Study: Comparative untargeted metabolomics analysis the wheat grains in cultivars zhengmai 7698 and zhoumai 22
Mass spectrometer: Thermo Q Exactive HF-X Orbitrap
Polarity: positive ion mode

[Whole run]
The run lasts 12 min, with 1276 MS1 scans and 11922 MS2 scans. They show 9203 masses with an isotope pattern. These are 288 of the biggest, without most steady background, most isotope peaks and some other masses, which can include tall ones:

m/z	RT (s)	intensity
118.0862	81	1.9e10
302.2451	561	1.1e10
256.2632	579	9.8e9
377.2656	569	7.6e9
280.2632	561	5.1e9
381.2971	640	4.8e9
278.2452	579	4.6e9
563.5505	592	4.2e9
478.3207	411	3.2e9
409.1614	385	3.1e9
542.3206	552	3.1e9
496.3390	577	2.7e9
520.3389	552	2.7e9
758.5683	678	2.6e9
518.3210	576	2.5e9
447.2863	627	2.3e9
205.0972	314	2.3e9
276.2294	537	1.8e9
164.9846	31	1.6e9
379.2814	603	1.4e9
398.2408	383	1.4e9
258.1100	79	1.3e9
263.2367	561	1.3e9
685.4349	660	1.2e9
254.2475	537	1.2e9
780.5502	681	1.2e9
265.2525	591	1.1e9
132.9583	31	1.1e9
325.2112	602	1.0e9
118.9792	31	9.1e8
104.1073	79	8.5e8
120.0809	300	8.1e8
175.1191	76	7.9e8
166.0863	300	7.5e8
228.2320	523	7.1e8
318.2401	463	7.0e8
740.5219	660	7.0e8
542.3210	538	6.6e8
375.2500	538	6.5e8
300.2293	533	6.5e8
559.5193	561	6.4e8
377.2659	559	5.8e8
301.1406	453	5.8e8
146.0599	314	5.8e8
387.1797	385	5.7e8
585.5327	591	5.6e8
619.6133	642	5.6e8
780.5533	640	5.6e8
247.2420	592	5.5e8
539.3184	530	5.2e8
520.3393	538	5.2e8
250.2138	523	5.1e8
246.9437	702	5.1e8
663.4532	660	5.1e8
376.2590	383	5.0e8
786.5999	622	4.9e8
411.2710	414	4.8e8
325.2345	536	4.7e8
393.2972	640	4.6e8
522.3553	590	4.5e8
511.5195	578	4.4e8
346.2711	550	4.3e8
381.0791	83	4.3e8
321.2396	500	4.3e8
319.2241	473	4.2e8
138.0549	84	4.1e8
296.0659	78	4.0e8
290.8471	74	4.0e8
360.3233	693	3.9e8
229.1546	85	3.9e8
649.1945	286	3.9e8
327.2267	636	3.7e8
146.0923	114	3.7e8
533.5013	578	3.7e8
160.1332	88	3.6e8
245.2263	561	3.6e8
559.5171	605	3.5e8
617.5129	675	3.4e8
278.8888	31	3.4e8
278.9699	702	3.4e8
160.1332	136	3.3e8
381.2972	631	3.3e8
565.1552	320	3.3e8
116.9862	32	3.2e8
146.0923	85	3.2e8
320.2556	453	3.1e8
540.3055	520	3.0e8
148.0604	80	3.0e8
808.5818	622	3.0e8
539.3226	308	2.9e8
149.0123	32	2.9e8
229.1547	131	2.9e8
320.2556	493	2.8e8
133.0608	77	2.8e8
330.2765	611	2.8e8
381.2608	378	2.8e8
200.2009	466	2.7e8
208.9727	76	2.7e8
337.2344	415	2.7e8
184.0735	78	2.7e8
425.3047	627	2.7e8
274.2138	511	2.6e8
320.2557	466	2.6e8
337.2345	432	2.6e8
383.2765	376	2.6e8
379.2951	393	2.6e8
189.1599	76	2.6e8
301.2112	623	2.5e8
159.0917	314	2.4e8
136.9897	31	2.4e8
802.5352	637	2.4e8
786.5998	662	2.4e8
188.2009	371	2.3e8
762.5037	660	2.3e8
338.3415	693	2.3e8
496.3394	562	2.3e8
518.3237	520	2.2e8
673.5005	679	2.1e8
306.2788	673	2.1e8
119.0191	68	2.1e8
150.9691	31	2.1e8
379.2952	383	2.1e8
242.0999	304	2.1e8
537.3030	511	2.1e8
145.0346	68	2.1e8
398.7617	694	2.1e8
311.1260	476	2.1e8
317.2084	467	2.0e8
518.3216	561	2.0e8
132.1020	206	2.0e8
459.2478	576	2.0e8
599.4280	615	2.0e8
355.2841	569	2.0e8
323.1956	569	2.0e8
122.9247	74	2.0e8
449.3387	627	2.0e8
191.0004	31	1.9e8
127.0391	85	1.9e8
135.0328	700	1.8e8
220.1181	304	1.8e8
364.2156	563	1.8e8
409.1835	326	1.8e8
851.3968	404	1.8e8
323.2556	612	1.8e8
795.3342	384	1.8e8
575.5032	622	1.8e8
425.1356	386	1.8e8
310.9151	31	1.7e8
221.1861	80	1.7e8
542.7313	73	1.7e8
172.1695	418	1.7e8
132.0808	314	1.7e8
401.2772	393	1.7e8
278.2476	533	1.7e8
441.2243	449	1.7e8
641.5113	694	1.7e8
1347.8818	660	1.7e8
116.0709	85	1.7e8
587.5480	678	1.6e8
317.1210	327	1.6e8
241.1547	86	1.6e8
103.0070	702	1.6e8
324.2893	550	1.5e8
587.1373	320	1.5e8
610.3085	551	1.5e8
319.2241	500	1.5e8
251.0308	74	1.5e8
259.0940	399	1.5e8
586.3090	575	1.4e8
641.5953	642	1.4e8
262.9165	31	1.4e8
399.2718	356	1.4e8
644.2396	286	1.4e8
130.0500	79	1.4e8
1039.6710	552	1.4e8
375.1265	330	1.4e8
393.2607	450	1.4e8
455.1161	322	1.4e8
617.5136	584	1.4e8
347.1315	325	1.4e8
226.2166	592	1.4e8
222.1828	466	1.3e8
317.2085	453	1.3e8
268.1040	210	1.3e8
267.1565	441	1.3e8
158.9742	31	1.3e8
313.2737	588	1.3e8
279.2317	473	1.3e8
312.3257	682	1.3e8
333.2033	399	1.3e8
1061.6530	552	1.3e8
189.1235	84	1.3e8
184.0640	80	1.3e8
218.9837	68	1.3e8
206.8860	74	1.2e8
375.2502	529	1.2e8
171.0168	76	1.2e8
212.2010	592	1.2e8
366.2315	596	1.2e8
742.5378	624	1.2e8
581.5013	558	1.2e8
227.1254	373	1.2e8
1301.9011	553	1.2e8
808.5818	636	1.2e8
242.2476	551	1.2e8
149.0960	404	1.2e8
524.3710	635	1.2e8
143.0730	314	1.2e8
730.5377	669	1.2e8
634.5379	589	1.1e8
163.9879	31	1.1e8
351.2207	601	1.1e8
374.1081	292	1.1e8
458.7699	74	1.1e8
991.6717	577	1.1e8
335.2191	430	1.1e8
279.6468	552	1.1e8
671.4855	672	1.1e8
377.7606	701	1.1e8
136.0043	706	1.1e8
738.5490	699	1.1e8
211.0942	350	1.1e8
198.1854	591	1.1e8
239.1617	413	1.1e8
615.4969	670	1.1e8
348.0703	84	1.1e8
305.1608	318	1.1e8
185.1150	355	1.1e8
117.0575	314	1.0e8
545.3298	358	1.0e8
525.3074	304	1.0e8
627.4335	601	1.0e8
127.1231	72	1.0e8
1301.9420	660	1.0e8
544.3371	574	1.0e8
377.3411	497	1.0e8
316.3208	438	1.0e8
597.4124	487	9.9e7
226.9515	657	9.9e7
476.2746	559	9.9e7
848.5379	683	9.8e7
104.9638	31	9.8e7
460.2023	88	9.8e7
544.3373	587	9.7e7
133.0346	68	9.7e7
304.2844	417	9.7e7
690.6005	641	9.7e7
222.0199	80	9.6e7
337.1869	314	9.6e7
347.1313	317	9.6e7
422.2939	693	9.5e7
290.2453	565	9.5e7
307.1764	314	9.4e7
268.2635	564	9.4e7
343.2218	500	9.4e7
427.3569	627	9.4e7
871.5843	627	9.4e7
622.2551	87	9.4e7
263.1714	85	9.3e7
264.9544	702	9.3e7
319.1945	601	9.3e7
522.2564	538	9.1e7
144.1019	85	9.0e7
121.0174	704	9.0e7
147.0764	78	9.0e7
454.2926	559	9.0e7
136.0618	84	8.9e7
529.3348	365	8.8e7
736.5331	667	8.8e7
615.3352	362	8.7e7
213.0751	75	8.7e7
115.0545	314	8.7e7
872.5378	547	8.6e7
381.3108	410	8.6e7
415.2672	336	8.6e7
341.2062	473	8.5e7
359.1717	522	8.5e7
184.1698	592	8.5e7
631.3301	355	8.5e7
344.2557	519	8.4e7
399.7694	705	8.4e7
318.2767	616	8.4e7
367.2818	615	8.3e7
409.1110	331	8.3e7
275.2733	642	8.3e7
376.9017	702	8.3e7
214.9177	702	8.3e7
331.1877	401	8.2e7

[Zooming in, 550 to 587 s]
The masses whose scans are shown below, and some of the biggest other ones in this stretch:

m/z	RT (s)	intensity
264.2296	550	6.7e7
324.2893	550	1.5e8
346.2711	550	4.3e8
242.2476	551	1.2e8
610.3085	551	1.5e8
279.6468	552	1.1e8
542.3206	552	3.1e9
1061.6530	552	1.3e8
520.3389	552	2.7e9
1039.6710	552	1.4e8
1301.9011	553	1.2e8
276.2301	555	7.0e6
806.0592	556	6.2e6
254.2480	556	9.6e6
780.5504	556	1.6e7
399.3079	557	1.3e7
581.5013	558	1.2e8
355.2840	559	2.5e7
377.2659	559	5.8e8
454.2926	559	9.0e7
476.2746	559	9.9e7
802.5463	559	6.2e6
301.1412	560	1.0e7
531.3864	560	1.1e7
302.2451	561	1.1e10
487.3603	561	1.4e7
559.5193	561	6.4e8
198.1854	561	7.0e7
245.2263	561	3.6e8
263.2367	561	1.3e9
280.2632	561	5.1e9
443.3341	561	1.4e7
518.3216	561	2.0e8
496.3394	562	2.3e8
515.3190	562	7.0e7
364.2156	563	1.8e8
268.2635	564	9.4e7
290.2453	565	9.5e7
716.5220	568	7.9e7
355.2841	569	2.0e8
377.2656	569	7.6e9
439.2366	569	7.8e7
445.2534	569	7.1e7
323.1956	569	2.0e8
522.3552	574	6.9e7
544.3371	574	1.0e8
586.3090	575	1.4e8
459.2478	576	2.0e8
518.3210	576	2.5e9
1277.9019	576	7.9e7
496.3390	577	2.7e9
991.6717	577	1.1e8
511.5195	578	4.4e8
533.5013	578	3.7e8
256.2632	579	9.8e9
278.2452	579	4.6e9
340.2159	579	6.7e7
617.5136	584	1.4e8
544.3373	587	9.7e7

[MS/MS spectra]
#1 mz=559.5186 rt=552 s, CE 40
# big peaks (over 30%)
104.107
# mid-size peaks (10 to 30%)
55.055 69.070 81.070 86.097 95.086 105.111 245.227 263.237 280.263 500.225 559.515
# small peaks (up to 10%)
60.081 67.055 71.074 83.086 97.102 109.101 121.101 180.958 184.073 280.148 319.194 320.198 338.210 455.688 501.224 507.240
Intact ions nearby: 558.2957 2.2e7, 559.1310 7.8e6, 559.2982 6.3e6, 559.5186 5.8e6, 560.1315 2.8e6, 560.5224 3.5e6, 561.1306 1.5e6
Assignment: Tentatively the lipid FA 18:2 amide (C18H33NO, [2M+H]+). Another ion of the same compound would help confirm this. Estimated probability 0.61. The spectrum may be mixed.
Peak formulas, by exact mass:
559.515 = precursor
263.237 = C18H31O+
245.227 = C18H29+
121.101 = C9H13+
109.101 = C8H13+
104.107 = C5H14NO+
97.102 = C7H13+
95.086 = C7H11+
86.097 = C5H12N+
83.086 = C6H11+
81.070 = C6H9+
69.070 = C5H9+
67.055 = C5H7+
60.081 = C3H10N+
55.055 = C4H7+

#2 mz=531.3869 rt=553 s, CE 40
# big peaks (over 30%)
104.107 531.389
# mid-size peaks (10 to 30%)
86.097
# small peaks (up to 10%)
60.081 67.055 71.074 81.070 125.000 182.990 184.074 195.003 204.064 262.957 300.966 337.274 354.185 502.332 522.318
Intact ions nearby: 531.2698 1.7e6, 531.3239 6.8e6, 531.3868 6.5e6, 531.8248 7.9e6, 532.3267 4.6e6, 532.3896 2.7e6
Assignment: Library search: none. No confident formula. By mass alone: 104.107 C5H14NO+, 86.097 C5H12N+, 81.070 C6H9+, 60.081 C3H10N+. Often a marker: 104.107 (choline); isomers are possible. The spectrum may be mixed.

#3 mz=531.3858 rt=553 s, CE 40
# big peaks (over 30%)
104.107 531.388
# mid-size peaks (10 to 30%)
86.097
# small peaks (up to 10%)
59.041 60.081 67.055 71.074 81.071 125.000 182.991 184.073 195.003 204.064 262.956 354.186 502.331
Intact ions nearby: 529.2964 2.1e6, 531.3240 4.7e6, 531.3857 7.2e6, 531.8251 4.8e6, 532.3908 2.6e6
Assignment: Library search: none. No confident formula. By mass alone: 104.107 C5H14NO+, 86.097 C5H12N+, 60.081 C3H10N+. Often a marker: 104.107 (choline); isomers are possible. The spectrum may be mixed.

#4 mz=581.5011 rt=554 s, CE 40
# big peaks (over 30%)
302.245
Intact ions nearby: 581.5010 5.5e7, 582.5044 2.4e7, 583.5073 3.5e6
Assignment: Ion formula probably C36H66N2NaO2+. This scan alone may not settle the call. Estimated probability 0.87.
Peak formulas, by exact mass:
302.245 = C18H33NNaO+

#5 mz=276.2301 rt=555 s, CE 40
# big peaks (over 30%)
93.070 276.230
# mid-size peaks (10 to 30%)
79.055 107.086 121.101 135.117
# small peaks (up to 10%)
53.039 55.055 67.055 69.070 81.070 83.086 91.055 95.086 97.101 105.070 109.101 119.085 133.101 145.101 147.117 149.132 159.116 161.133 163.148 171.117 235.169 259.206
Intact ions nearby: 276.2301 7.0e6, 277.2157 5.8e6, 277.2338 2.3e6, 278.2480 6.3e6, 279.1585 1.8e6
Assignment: Tentatively the lipid FA 16:1 amide (C16H31NO, [M+Na]+). Another ion of the same compound would help confirm this. Estimated probability 0.70.
Peak formulas, by exact mass:
276.230 = precursor
163.148 = C12H19+
149.132 = C11H17+
147.117 = C11H15+
135.117 = C10H15+
133.101 = C10H13+
121.101 = C9H13+
119.085 = C9H11+
109.101 = C8H13+ (C8H18NNaO lost)
107.086 = C8H11+
105.070 = C8H9+
97.101 = C7H13+ (C9H18NNaO lost)
95.086 = C7H11+ (C9H20NNaO lost)
93.070 = C7H9+
91.055 = C7H7+
83.086 = C6H11+ (C10H20NNaO lost)
81.070 = C6H9+ (C10H22NNaO lost)
79.055 = C6H7+
69.070 = C5H9+
67.055 = C5H7+
55.055 = C4H7+
53.039 = C4H5+

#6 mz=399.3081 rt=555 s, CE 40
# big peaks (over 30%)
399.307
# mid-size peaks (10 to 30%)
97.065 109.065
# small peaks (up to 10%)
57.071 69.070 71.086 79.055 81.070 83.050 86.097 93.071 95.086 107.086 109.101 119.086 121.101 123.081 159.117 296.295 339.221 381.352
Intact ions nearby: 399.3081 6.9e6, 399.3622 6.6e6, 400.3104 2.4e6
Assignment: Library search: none. No confident formula. By mass alone: 123.081 C8H11O+, 109.101 C8H13+, 109.065 C7H9O+, 97.065 C6H9O+, 95.086 C7H11+, 86.097 C5H12N+, 83.050 C5H7O+, 81.070 C6H9+, 79.055 C6H7+, 69.070 C5H9+, 57.071 C4H9+.

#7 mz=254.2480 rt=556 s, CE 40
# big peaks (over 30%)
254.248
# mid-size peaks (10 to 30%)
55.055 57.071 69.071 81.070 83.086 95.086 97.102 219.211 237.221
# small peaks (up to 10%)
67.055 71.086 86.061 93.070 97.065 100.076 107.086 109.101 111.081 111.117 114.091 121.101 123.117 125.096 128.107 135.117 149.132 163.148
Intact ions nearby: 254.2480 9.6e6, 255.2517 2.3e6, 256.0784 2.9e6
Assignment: C16H32NO+; most likely C16H31NO as [M+H]+. No structure assigned. Estimated probability 0.75.
Peak formulas, by exact mass:
254.248 = precursor
237.221 = C16H29O+ (NH3 lost)
219.211 = C16H27+ (H2O + NH3 lost)
135.117 = C10H15+
128.107 = C7H14NO+ (C9H18 lost)
125.096 = C8H13O+ (C8H19N lost)
123.117 = C9H15+ (C7H17NO lost)
121.101 = C9H13+
114.091 = C6H12NO+ (C10H20 lost)
111.117 = C8H15+ (C8H17NO lost)
111.081 = C7H11O+ (C9H21N lost)
109.101 = C8H13+ (C8H19NO lost)
107.086 = C8H11+
100.076 = C5H10NO+ (C11H22 lost)
97.102 = C7H13+ (C9H19NO lost)
97.065 = C6H9O+ (C10H23N lost)
95.086 = C7H11+ (C9H21NO lost)
93.070 = C7H9+
86.061 = C4H8NO+ (C12H24 lost)
83.086 = C6H11+ (C10H21NO lost)
81.070 = C6H9+ (C10H23NO lost)
71.086 = C5H11+ (C11H21NO lost)
69.071 = C5H9+ (C11H23NO lost)
67.055 = C5H7+ (C11H25NO lost)
57.071 = C4H9+ (C12H23NO lost)
55.055 = C4H7+ (C12H25NO lost)

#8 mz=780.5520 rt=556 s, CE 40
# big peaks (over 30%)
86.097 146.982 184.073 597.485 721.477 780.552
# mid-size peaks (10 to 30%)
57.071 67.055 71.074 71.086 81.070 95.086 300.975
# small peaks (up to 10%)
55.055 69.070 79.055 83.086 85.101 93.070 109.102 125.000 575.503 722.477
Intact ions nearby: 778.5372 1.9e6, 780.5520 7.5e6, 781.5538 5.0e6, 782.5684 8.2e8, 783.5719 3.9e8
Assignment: C42H80NNaO8P+; most likely C42H80NO8P as [M+Na]+. No structure assigned. Estimated probability 0.89.
Peak formulas, by exact mass:
780.552 = precursor
146.982 = C2H5NaO4P+
109.102 = C8H13+
95.086 = C7H11+
93.070 = C7H9+
86.097 = C5H12N+
85.101 = C6H13+
83.086 = C6H11+
81.070 = C6H9+
79.055 = C6H7+
71.086 = C5H11+
69.070 = C5H9+
67.055 = C5H7+
57.071 = C4H9+
55.055 = C4H7+

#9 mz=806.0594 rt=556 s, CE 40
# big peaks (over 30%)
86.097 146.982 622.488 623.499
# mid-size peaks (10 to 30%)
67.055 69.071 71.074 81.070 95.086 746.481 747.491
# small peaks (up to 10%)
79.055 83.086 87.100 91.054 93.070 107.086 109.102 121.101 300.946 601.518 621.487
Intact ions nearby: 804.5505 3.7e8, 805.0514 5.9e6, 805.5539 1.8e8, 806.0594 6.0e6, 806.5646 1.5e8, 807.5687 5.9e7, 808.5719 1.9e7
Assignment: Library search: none. No confident formula. By mass alone: 109.102 C8H13+, 95.086 C7H11+, 93.070 C7H9+, 86.097 C5H12N+, 83.086 C6H11+, 81.070 C6H9+, 79.055 C6H7+, 69.071 C5H9+, 67.055 C5H7+. Often a marker: 86.097 (leucine or isoleucine immonium); isomers are possible. The spectrum may be mixed.

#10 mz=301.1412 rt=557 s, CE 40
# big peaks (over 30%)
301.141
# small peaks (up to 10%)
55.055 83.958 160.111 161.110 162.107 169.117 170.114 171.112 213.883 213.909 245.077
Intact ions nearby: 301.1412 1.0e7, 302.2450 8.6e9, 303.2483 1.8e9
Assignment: The ion is C16H22NaO4+. This scan alone may not settle the call. The spectrum may be mixed.

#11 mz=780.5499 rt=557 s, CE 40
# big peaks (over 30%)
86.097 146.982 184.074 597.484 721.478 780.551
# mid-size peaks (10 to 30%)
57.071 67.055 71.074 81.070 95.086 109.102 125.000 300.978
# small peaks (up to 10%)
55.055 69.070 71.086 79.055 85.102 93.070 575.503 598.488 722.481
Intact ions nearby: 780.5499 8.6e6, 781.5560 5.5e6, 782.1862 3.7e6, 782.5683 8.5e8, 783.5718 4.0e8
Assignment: C42H80NNaO8P+; most likely C42H80NO8P as [M+Na]+. No structure assigned. Estimated probability 0.89. Likely class: Glycerophospholipids.
Peak formulas, by exact mass:
780.551 = precursor
721.478 = C39H71NaO8P+ (C3H9N lost)
146.982 = C2H5NaO4P+
109.102 = C8H13+
95.086 = C7H11+
93.070 = C7H9+
86.097 = C5H12N+
85.102 = C6H13+
81.070 = C6H9+
79.055 = C6H7+
71.086 = C5H11+
69.070 = C5H9+
67.055 = C5H7+
57.071 = C4H9+
55.055 = C4H7+

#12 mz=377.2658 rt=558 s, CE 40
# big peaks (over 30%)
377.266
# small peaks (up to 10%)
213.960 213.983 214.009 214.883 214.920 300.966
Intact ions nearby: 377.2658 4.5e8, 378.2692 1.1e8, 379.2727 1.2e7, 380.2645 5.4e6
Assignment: The ion is C21H38NaO4+. Another ion of the same compound would help confirm this.

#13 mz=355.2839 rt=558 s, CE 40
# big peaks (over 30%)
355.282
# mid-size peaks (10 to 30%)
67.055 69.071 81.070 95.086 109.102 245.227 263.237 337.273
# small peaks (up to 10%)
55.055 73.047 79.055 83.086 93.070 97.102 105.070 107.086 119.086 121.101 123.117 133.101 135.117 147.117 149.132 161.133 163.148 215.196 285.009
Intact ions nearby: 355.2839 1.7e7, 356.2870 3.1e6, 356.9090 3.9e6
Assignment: C21H38O4, [M+H]+: MG 18:2 or an isomer (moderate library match). Double-bond position and branching are not determined.
Peak formulas, by exact mass:
355.282 = precursor
337.273 = C21H37O3+ (H2O lost)
263.237 = C18H31O+ (C3H8O3 lost)
245.227 = C18H29+
163.148 = C12H19+ (C9H20O4 lost)
161.133 = C12H17+
149.132 = C11H17+
147.117 = C11H15+
135.117 = C10H15+
133.101 = C10H13+
123.117 = C9H15+
121.101 = C9H13+
119.086 = C9H11+
109.102 = C8H13+
107.086 = C8H11+
105.070 = C8H9+
97.102 = C7H13+
95.086 = C7H11+
93.070 = C7H9+
83.086 = C6H11+
81.070 = C6H9+
79.055 = C6H7+

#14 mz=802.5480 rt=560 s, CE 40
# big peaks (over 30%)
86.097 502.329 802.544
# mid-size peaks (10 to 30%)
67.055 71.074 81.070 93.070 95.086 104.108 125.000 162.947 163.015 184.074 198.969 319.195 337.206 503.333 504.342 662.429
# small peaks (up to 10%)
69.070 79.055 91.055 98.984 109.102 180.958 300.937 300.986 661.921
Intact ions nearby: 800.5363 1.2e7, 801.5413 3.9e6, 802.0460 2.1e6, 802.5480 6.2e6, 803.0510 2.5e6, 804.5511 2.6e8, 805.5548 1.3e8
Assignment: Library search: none. No confident formula. By mass alone: 109.102 C8H13+, 104.108 C5H14NO+, 95.086 C7H11+, 93.070 C7H9+, 91.055 C7H7+, 86.097 C5H12N+, 81.070 C6H9+, 79.055 C6H7+, 69.070 C5H9+, 67.055 C5H7+. Often a marker: 104.108 (choline); isomers are possible.

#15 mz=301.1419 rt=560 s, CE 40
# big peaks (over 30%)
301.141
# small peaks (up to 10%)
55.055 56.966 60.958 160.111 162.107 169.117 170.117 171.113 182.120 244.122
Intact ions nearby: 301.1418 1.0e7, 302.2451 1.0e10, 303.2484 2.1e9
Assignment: Ion formula probably C16H22NaO4+. This scan alone may not settle the call.

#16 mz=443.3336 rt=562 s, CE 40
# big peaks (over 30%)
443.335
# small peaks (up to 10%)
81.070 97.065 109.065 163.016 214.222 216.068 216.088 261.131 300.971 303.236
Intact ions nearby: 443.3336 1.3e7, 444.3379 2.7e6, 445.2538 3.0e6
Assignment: Ion formula probably C29H45O3+. What was isolated is the M+2 isotope of that ion.

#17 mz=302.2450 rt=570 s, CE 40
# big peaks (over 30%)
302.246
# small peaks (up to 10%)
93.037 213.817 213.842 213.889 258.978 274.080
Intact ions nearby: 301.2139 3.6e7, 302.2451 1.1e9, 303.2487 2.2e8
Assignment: This mass peaks at the same time as that of scan 1, and together they fit one molecule, C18H33NO, as [2M+H]+ there and [M+Na]+ here. That would make the ion C18H33NNaO+.

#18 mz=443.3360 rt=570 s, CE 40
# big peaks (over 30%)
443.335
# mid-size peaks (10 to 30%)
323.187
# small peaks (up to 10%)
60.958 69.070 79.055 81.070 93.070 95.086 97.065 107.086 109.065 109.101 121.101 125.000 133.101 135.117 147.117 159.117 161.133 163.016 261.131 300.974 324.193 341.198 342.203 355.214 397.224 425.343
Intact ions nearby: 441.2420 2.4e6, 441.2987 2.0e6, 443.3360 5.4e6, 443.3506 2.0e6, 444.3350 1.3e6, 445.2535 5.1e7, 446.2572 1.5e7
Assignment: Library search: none. No confident formula. By mass alone: 161.133 C12H17+, 159.117 C12H15+, 147.117 C11H15+, 135.117 C10H15+, 133.101 C10H13+, 121.101 C9H13+, 109.101 C8H13+, 109.065 C7H9O+, 107.086 C8H11+, 97.065 C6H9O+, 95.086 C7H11+, 93.070 C7H9+, 81.070 C6H9+, 79.055 C6H7+, 69.070 C5H9+.

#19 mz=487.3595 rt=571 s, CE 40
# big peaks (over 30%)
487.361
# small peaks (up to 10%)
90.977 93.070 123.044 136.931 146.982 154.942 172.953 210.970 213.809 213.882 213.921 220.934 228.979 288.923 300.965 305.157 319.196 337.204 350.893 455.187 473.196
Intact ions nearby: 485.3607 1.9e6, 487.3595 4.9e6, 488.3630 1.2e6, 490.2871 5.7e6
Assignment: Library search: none. No confident formula. By mass alone: 123.044 C7H7O2+, 93.070 C7H9+.

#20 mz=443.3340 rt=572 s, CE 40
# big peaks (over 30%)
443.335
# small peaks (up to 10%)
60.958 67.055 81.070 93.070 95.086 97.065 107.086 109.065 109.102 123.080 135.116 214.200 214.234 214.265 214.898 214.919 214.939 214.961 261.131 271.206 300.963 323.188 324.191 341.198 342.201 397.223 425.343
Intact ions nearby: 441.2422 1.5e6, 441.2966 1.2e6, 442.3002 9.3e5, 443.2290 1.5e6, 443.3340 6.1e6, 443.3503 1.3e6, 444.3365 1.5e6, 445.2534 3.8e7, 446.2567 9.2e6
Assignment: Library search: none. No confident formula. By mass alone: 109.102 C8H13+, 109.065 C7H9O+, 107.086 C8H11+, 97.065 C6H9O+, 95.086 C7H11+, 93.070 C7H9+, 81.070 C6H9+, 67.055 C5H7+.

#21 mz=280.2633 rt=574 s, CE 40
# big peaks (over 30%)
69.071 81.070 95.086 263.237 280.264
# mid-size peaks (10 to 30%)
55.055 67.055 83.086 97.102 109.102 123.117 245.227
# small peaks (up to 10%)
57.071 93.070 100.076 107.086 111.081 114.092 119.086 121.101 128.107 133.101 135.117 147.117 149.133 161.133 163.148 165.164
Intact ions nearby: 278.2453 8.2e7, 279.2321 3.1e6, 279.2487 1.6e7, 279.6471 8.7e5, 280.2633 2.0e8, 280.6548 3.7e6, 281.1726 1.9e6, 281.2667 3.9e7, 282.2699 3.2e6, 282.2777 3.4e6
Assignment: This mass peaks at the same time as that of scan 1, and together they fit one molecule, C18H33NO, as [2M+H]+ there and [M+H]+ here. Tentatively the lipid FA 18:2 amide (C18H33NO, [M+H]+). Estimated probability 0.51.
Peak formulas, by exact mass:
280.264 = precursor
263.237 = C18H31O+ (NH3 lost)
245.227 = C18H29+ (H2O + NH3 lost)
165.164 = C12H21+ (C6H13NO lost)
163.148 = C12H19+ (C6H15NO lost)
149.133 = C11H17+ (C7H17NO lost)
147.117 = C11H15+
135.117 = C10H15+ (C8H19NO lost)
133.101 = C10H13+
128.107 = C7H14NO+ (C11H20 lost)
123.117 = C9H15+ (C9H19NO lost)
121.101 = C9H13+ (C9H21NO lost)
119.086 = C9H11+
114.092 = C6H12NO+ (C12H22 lost)
111.081 = C7H11O+ (C11H23N lost)
109.102 = C8H13+ (C10H21NO lost)
107.086 = C8H11+ (C10H23NO lost)
100.076 = C5H10NO+ (C13H24 lost)
97.102 = C7H13+ (C11H21NO lost)
95.086 = C7H11+ (C11H23NO lost)
93.070 = C7H9+ (C11H25NO lost)
83.086 = C6H11+ (C12H23NO lost)
81.070 = C6H9+ (C12H25NO lost)
69.071 = C5H9+
67.055 = C5H7+
57.071 = C4H9+
55.055 = C4H7+

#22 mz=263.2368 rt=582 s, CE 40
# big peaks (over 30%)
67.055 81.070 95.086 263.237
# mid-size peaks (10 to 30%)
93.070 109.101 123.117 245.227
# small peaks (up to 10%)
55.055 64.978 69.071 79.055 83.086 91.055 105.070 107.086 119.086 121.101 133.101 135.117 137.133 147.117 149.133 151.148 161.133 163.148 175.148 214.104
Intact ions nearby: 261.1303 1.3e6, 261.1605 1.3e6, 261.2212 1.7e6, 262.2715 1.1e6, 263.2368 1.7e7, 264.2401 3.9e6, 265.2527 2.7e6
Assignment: This mass peaks at the same time as that of scan 1, and together they fit one molecule, C18H33NO, as [2M+H]+ there and [M+H-NH3]+ here. That would make the ion C18H31O+.
Peak formulas, by exact mass:
263.237 = precursor
245.227 = C18H29+ (H2O lost)
175.148 = C13H19+ (C5H12O lost)
163.148 = C12H19+ (C6H12O lost)
161.133 = C12H17+ (C6H14O lost)
151.148 = C11H19+ (C7H12O lost)
149.133 = C11H17+ (C7H14O lost)
147.117 = C11H15+ (C7H16O lost)
137.133 = C10H17+ (C8H14O lost)
135.117 = C10H15+ (C8H16O lost)
133.101 = C10H13+ (C8H18O lost)
123.117 = C9H15+ (C9H16O lost)
121.101 = C9H13+ (C9H18O lost)
119.086 = C9H11+ (C9H20O lost)
109.101 = C8H13+ (C10H18O lost)
107.086 = C8H11+ (C10H20O lost)
105.070 = C8H9+ (C10H22O lost)
95.086 = C7H11+ (C11H20O lost)
93.070 = C7H9+ (C11H22O lost)
91.055 = C7H7+ (C11H24O lost)
83.086 = C6H11+ (C12H20O lost)
81.070 = C6H9+ (C12H22O lost)
79.055 = C6H7+ (C12H24O lost)
69.071 = C5H9+ (C13H22O lost)
67.055 = C5H7+ (C13H24O lost)
55.055 = C4H7+

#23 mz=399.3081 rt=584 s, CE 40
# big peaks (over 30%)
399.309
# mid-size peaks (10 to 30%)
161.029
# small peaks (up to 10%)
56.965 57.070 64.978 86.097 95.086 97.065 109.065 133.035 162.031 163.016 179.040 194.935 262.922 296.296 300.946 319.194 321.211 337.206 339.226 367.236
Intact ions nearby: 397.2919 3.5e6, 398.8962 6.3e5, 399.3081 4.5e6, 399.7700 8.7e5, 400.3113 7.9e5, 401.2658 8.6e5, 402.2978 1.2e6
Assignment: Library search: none. No confident formula. By mass alone: 109.065 C7H9O+, 97.065 C6H9O+, 95.086 C7H11+, 86.097 C5H12N+.

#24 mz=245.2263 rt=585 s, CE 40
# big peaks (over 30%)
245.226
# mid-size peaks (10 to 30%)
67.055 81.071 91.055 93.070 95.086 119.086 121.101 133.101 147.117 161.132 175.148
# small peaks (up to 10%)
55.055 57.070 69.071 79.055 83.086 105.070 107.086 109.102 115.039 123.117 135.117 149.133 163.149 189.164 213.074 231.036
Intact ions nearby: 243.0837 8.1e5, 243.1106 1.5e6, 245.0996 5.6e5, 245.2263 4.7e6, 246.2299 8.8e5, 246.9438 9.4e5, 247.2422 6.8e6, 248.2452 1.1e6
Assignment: The ion is C18H29+. Estimated probability 1.00.
Peak formulas, by exact mass:
245.226 = precursor
189.164 = C14H21+ (C4H8 lost)
175.148 = C13H19+ (C5H10 lost)
163.149 = C12H19+ (C6H10 lost)
161.132 = C12H17+ (C6H12 lost)
149.133 = C11H17+ (C7H12 lost)
147.117 = C11H15+ (C7H14 lost)
135.117 = C10H15+ (C8H14 lost)
133.101 = C10H13+ (C8H16 lost)
123.117 = C9H15+ (C9H14 lost)
121.101 = C9H13+ (C9H16 lost)
119.086 = C9H11+ (C9H18 lost)
109.102 = C8H13+ (C10H16 lost)
107.086 = C8H11+ (C10H18 lost)
105.070 = C8H9+ (C10H20 lost)
95.086 = C7H11+ (C11H18 lost)
93.070 = C7H9+ (C11H20 lost)
91.055 = C7H7+ (C11H22 lost)
83.086 = C6H11+ (C12H18 lost)
81.071 = C6H9+ (C12H20 lost)
79.055 = C6H7+ (C12H22 lost)
69.071 = C5H9+ (C13H20 lost)
67.055 = C5H7+ (C13H22 lost)
57.070 = C4H9+ (C14H20 lost)
55.055 = C4H7+ (C14H22 lost)

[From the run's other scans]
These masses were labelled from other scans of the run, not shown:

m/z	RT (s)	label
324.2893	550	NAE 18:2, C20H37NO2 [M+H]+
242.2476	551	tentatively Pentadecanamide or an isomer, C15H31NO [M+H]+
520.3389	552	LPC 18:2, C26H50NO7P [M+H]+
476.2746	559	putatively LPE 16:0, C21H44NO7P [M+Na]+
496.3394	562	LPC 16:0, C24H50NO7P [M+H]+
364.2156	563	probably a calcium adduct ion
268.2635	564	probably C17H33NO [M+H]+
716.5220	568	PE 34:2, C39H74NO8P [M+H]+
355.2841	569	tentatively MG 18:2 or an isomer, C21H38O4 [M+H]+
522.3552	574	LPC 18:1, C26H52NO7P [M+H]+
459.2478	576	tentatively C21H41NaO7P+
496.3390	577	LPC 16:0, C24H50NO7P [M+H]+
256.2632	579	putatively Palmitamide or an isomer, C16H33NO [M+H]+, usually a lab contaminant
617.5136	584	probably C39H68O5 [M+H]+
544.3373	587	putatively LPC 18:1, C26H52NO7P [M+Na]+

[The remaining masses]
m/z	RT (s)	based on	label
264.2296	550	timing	probably [M+Na]+ of the molecule that gives 242.2476 (tentatively Pentadecanamide or an isomer)
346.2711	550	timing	probably [M+Na]+ of the molecule that gives 324.2893 (NAE 18:2)
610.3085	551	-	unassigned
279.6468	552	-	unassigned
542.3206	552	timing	probably [M+Na]+ of the molecule that gives 520.3389 (LPC 18:2)
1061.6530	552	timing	probably [2M+Na]+ of the molecule that gives 520.3389 (LPC 18:2)
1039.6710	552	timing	probably [2M+H]+ of the molecule that gives 520.3389 (LPC 18:2)
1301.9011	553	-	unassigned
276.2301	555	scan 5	tentatively FA 16:1 amide, C16H31NO [M+Na]+, usually a lab contaminant
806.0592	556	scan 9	unassigned
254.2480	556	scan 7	probably C16H31NO [M+H]+
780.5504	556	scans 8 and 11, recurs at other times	probably C42H80NO8P [M+Na]+ (perhaps background, or a peak's tail)
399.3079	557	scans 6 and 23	unassigned
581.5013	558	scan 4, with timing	probably [2M+Na]+ of the molecule that gives 280.2632 (tentatively FA 18:2 amide)
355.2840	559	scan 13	tentatively MG 18:2 or an isomer, C21H38O4 [M+H]+
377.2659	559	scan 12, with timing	probably [M+Na]+ of the molecule that gives 355.2840 (tentatively MG 18:2 or an isomer)
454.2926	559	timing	probably [M+H]+ of the molecule that gives 476.2746 (putatively LPE 16:0)
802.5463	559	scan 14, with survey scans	probably an isotope peak of 802.0446
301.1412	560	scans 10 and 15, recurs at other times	probably C16H22NaO4+ (the spectrum may be mixed) (perhaps background, or a peak's tail)
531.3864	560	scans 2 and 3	unassigned
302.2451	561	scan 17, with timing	probably [M+Na]+ of the molecule that gives 280.2632 (tentatively FA 18:2 amide)
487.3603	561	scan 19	unassigned
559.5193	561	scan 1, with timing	probably [2M+H]+ of the molecule that gives 280.2632 (tentatively FA 18:2 amide)
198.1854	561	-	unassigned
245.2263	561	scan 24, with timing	C18H29+, probably an in-source fragment of the molecule that gives 280.2632 (tentatively FA 18:2 amide)
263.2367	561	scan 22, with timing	probably [M+H-NH3]+ of the molecule that gives 280.2632 (tentatively FA 18:2 amide)
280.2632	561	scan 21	tentatively FA 18:2 amide, C18H33NO [M+H]+
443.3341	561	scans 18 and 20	unassigned
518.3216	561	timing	probably [M+Na]+ of the molecule that gives 496.3394 (LPC 16:0)
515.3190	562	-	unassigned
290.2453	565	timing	probably [M+Na]+ of the molecule that gives 268.2635 (C17H33NO)
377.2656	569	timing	probably [M+Na]+ of the molecule that gives 355.2841 (tentatively MG 18:2 or an isomer)
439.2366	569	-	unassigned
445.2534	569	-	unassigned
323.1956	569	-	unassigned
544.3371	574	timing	probably [M+Na]+ of the molecule that gives 522.3552 (LPC 18:1)
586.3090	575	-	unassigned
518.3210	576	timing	probably [M+Na]+ of the molecule that gives 496.3390 (LPC 16:0)
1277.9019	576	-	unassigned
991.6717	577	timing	probably [2M+H]+ of the molecule that gives 496.3390 (LPC 16:0)
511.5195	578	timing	probably [2M+H]+ of the molecule that gives 256.2632 (putatively Palmitamide or an isomer), usually a lab contaminant
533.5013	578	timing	probably [2M+Na]+ of the molecule that gives 256.2632 (putatively Palmitamide or an isomer), usually a lab contaminant
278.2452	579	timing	probably [M+Na]+ of the molecule that gives 256.2632 (putatively Palmitamide or an isomer), usually a lab contaminant
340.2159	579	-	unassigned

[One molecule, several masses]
- At 550 s, 2 masses probably come from one molecule, NAE 18:2 (C20H37NO2): 324.2893 [M+H]+ and 346.2711 [M+Na]+.
- At 551 s, 2 masses probably come from one molecule, tentatively Pentadecanamide or an isomer (C15H31NO): 242.2476 [M+H]+ and 264.2296 [M+Na]+.
- At 552 s, 4 masses probably come from one molecule, LPC 18:2 (C26H50NO7P): 520.3389 [M+H]+, 542.3206 [M+Na]+, 1039.6710 [2M+H]+ and 1061.6530 [2M+Na]+.
- At 559 s, 2 masses probably come from one molecule, putatively LPE 16:0 (C21H44NO7P): 476.2746 [M+Na]+ and 454.2926 [M+H]+.
- At 559 s, 2 masses probably come from one molecule, tentatively MG 18:2 or an isomer (C21H38O4): 355.2840 [M+H]+ and 377.2659 [M+Na]+.
- At 561 s, 6 masses probably come from one molecule, tentatively FA 18:2 amide (C18H33NO): 280.2632 [M+H]+, 302.2451 [M+Na]+, 559.5193 [2M+H]+, 581.5013 [2M+Na]+, 263.2367 [M+H-NH3]+ and 245.2263 fragment.
- At 562 s, 2 masses probably come from one molecule, LPC 16:0 (C24H50NO7P): 496.3394 [M+H]+ and 518.3216 [M+Na]+.
- At 564 s, 2 masses probably come from one molecule, C17H33NO: 268.2635 [M+H]+ and 290.2453 [M+Na]+.
- At 569 s, 2 masses probably come from one molecule, tentatively MG 18:2 or an isomer (C21H38O4): 355.2841 [M+H]+ and 377.2656 [M+Na]+.
- At 574 s, 2 masses probably come from one molecule, LPC 18:1 (C26H52NO7P): 522.3552 [M+H]+ and 544.3371 [M+Na]+.
- At 577 s, 3 masses probably come from one molecule, LPC 16:0 (C24H50NO7P): 496.3390 [M+H]+, 518.3210 [M+Na]+ and 991.6717 [2M+H]+.
- At 579 s, 4 masses probably come from one molecule, putatively Palmitamide or an isomer (C16H33NO), usually a lab contaminant: 256.2632 [M+H]+, 278.2452 [M+Na]+, 511.5195 [2M+H]+ and 533.5013 [2M+Na]+.